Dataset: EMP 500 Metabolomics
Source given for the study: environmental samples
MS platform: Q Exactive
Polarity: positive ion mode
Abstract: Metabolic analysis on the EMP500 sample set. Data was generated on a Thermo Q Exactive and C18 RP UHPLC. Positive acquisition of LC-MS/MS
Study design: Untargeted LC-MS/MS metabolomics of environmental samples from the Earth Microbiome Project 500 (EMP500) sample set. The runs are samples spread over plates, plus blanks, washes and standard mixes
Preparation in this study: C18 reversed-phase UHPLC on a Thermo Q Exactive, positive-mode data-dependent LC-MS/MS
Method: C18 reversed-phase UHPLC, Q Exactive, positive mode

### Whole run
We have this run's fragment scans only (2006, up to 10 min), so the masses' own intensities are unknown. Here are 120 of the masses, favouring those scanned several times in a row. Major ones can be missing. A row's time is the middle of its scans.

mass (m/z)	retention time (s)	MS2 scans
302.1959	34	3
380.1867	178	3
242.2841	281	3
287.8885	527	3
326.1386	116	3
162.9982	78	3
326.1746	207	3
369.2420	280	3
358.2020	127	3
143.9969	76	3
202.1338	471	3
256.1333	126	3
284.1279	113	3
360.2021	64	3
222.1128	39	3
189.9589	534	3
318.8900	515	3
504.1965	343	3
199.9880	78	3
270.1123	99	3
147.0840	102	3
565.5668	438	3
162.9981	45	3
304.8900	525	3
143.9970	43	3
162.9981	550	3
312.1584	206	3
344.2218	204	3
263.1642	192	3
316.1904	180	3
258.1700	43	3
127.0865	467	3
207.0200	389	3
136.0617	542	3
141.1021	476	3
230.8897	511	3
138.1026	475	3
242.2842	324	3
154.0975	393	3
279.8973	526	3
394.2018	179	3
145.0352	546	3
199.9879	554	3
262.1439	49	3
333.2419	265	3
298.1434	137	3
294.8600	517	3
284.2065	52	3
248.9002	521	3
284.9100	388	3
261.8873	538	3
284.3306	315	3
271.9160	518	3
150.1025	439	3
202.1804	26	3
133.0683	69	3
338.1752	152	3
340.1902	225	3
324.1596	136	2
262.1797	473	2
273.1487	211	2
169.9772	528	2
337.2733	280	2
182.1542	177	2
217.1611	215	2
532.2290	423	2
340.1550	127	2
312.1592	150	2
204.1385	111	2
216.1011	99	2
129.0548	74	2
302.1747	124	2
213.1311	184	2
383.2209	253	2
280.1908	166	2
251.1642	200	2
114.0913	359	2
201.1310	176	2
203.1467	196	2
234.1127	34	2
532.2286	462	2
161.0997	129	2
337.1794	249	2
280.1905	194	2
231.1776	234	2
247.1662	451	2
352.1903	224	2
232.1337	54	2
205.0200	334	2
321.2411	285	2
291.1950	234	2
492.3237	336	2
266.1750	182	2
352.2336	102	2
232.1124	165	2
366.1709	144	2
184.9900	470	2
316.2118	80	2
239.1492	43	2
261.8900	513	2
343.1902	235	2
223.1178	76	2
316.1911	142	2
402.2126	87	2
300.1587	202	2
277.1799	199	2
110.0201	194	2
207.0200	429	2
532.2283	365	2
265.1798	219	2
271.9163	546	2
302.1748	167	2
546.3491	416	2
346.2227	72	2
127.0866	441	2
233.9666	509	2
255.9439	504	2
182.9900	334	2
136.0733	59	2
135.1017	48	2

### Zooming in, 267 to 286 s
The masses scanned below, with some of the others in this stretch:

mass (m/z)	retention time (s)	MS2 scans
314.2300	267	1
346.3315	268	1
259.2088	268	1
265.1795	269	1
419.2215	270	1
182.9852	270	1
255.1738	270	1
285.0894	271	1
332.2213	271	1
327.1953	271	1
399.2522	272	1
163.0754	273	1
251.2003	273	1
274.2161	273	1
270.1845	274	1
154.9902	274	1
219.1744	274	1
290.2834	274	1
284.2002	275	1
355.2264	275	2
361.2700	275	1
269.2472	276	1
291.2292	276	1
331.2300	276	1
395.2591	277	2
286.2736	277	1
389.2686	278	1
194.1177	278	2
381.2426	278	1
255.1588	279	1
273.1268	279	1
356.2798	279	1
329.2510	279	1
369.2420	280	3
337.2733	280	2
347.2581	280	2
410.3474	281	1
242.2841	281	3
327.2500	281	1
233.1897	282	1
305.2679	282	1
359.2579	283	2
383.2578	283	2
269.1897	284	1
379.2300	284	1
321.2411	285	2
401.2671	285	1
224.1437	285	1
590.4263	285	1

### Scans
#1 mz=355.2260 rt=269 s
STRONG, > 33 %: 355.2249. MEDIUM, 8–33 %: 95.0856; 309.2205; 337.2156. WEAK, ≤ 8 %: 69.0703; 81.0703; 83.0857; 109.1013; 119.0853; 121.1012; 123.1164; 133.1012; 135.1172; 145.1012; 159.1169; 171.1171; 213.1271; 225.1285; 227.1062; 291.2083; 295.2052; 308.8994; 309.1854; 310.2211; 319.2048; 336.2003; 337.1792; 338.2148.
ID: Ion formula C23H31O3+; adduct and structure open.

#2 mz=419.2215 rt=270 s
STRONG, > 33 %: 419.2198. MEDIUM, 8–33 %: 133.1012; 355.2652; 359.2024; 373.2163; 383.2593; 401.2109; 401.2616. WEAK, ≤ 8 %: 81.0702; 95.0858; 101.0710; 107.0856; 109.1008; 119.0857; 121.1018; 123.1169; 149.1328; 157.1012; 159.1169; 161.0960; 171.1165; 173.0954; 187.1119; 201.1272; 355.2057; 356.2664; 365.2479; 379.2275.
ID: Losses from the precursor: H2O to 401.2109, CH2O2 to 373.2163, C2H4O2 to 359.2024, CH2O2 + H2O to 355.2057. Ion formula probably C27H31O4+.

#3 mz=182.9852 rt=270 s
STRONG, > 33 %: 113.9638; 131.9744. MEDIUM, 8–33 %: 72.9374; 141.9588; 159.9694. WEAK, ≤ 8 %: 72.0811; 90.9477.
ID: Likely inorganic or metal-containing ion.

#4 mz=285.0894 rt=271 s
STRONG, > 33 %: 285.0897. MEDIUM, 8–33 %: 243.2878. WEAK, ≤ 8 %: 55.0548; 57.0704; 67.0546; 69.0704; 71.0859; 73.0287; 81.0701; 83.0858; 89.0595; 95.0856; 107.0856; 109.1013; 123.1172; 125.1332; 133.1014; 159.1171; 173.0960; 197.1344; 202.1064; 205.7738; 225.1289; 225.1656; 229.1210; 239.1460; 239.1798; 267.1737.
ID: Low-mass fragments fit 109.1013 C8H13+, 95.0856 C7H11+, 71.0859 C5H11+, 69.0704 C5H9+, 57.0704 C4H9+.

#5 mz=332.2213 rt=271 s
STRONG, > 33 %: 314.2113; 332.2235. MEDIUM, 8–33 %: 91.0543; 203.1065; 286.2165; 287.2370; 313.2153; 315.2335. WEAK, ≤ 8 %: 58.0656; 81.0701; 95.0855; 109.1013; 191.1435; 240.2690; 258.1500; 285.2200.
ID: Losses from the precursor: H2O to 314.2113, CH2O2 to 286.2165. Ion formula probably C20H30NO3+.

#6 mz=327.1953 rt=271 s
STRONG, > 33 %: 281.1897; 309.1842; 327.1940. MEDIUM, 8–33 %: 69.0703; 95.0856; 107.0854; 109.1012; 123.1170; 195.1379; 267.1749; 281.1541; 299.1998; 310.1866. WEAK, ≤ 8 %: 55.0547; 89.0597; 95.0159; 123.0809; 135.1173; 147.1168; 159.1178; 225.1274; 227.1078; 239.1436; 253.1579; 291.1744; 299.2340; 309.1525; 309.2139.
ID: Ion formula C21H27O3+; adduct and structure open.

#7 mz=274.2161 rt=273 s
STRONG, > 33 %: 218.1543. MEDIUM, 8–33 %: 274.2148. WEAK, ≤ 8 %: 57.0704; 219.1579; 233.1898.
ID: Ion formula C18H28NO+; adduct and structure open.

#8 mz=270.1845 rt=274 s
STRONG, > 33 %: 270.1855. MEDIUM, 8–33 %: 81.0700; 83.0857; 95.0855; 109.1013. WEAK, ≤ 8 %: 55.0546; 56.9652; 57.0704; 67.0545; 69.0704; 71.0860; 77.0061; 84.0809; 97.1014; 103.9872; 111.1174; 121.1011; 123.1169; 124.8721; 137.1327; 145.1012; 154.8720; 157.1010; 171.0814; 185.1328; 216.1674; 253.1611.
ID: Ion formula probably C18H24NO+.

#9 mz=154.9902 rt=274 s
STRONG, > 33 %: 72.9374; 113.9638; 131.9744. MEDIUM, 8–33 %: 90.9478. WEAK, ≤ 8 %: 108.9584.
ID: Likely inorganic or metal-containing ion.

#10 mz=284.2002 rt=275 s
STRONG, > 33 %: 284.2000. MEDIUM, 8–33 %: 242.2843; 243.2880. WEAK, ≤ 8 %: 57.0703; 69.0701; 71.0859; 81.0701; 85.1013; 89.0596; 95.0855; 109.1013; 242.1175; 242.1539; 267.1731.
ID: Low-mass fragments fit 109.1013 C8H13+, 85.1013 C6H13+, 81.0701 C6H9+, 71.0859 C5H11+, 57.0703 C4H9+.

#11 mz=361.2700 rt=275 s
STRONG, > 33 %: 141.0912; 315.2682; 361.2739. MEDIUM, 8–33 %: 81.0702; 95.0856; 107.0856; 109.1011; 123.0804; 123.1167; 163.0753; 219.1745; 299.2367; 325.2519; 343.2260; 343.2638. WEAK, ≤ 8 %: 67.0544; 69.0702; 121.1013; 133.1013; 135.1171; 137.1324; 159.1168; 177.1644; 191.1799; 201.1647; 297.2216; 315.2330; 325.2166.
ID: Low-mass fragments fit 123.1167 C9H15+, 109.1011 C8H13+, 107.0856 C8H11+, 95.0856 C7H11+, 81.0702 C6H9+.

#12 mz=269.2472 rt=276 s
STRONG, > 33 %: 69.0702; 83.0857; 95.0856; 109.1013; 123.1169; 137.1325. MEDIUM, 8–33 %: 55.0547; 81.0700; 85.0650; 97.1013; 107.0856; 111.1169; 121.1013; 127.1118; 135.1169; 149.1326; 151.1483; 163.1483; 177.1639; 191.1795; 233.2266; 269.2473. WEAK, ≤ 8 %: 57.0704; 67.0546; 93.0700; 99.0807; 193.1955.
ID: Ion formula C17H33O2+; adduct and structure open.

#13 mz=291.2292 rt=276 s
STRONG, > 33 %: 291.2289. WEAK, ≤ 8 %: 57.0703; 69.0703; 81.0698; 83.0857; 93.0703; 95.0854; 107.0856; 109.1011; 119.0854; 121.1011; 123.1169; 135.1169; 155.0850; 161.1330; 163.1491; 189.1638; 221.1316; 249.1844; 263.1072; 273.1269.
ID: Ion formula C17H32NaO2+; adduct and structure open. Another ion of the same compound would help confirm this.

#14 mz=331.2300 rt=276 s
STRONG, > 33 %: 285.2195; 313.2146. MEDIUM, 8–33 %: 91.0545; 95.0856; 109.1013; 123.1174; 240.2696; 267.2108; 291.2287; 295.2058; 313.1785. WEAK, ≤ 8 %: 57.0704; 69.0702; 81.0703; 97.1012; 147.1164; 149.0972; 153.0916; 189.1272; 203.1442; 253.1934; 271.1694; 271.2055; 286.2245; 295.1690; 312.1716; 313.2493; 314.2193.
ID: Low-mass fragments fit 123.1174 C9H15+, 109.1013 C8H13+, 95.0856 C7H11+, 91.0545 C7H7+, 81.0703 C6H9+. Possible markers: 91.0545 (benzyl or tropylium).

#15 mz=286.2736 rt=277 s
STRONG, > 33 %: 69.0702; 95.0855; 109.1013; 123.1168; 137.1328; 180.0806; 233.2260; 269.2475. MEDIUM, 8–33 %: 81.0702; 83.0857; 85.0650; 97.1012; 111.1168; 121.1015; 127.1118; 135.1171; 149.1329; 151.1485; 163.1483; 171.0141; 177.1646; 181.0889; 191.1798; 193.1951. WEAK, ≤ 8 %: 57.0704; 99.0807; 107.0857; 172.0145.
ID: Ion C17H36NO2+, likely [M+NH4]+ of C17H32O2; structure open.

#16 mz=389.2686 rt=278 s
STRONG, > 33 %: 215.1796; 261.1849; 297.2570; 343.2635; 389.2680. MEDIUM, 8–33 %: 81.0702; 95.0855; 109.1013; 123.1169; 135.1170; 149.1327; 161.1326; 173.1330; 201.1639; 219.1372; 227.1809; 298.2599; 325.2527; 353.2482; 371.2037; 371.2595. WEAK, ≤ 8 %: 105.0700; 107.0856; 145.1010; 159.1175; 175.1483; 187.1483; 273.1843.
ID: Ion formula C24H37O4+; adduct and structure open.

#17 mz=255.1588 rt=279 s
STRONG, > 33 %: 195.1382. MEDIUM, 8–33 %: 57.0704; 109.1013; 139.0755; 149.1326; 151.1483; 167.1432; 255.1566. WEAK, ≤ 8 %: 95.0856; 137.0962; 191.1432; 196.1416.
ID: Ion C14H23O4+, likely [M+H]+ of C14H22O4; structure open.

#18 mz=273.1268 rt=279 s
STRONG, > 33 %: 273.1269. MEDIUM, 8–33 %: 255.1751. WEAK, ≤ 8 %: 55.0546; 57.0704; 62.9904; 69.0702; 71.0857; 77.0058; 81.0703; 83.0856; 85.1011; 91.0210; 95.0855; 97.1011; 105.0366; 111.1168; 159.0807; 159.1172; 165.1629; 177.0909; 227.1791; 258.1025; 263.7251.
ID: Low-mass fragments fit 97.1011 C7H13+, 83.0856 C6H11+, 71.0857 C5H11+, 69.0702 C5H9+, 57.0704 C4H9+.

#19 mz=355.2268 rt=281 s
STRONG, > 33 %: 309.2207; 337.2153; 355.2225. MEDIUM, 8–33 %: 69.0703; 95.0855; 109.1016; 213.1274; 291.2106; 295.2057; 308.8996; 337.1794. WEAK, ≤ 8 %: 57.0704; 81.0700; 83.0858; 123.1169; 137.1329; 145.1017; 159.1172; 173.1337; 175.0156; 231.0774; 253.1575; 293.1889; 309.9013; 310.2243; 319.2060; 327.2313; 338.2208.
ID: Losses from the precursor: H2O to 337.2153, CH2O2 to 309.2207, C2H4O2 to 295.2057, CH2O2 + H2O to 291.2106. Low-mass fragments fit 145.1017 C11H13+, 123.1169 C9H15+, 109.1016 C8H13+, 95.0855 C7H11+, 69.0703 C5H9+.

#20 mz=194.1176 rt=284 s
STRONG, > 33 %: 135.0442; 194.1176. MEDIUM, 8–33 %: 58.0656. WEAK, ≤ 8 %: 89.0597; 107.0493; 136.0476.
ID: Losses from the precursor: C3H9N to 135.0442. Ion C11H16NO2+, likely [M]+ of C11H16NO2; structure open.
Structure candidates for C11H16NO2 [M]+, most likely first:
  57% (4-carboxyphenyl)methyl-trimethylazanium, C[N+](C)(C)Cc1ccc(C(=O)O)cc1
  6% (3-carboxyphenyl)methyl-trimethylazanium, C[N+](C)(C)Cc1cccc(C(=O)O)c1
  37% other

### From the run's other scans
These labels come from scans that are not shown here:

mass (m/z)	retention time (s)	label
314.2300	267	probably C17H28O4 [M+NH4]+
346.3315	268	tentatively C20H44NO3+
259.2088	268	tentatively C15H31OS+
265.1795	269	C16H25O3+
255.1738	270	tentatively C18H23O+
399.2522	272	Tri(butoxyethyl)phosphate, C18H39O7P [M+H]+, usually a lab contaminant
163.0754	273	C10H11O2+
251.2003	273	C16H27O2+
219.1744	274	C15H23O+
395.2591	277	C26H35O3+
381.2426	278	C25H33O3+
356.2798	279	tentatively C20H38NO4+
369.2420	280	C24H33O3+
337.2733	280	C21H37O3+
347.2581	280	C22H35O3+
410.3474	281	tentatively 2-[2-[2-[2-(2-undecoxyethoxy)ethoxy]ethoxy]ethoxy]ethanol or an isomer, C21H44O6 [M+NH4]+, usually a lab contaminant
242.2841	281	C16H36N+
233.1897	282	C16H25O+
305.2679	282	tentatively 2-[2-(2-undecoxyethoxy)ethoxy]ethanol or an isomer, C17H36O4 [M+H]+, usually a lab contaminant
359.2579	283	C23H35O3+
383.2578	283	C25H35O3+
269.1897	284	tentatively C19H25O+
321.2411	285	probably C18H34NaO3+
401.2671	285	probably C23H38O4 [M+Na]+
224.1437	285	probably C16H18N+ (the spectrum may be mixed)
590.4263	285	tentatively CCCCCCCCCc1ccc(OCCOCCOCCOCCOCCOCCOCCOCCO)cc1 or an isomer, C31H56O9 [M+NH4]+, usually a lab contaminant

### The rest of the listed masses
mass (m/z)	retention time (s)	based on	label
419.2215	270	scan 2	tentatively C27H31O4+
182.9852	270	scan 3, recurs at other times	probably an inorganic or metal-containing ion (perhaps background, or a peak's tail)
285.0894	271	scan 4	not assigned
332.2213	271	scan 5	tentatively C20H30NO3+
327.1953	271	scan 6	C21H27O3+
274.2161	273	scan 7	C18H28NO+
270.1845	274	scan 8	tentatively C18H24NO+
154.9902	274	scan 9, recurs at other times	probably an inorganic or metal-containing ion (perhaps background, or a peak's tail)
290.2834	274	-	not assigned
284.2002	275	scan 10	not assigned
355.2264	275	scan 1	C23H31O3+
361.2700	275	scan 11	not assigned
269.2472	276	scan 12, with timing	probably [M+H]+ of the molecule that gives 286.2736 (C17H32O2)
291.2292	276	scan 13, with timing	probably [M+Na]+ of the molecule that gives 286.2736 (C17H32O2)
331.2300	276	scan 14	not assigned
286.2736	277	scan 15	probably C17H32O2 [M+NH4]+
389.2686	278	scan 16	C24H37O4+
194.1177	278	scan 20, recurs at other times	probably C11H16NO2 [M]+ (perhaps background, or a peak's tail)
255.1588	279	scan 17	probably C14H22O4 [M+H]+
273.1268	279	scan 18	not assigned
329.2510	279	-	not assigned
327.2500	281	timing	probably [M+Na]+ of the molecule that gives 305.2679 (tentatively 2-[2-(2-undecoxyethoxy)ethoxy]ethanol or an isomer), usually a lab contaminant
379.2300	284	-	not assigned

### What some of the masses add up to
- At 277 s, 3 masses probably come from one molecule, C17H32O2: 286.2736 [M+NH4]+, 269.2472 [M+H]+ and 291.2292 [M+Na]+.
- At 282 s, 2 masses probably come from one molecule, tentatively 2-[2-(2-undecoxyethoxy)ethoxy]ethanol or an isomer (C17H36O4), usually a lab contaminant: 305.2679 [M+H]+ and 327.2500 [M+Na]+.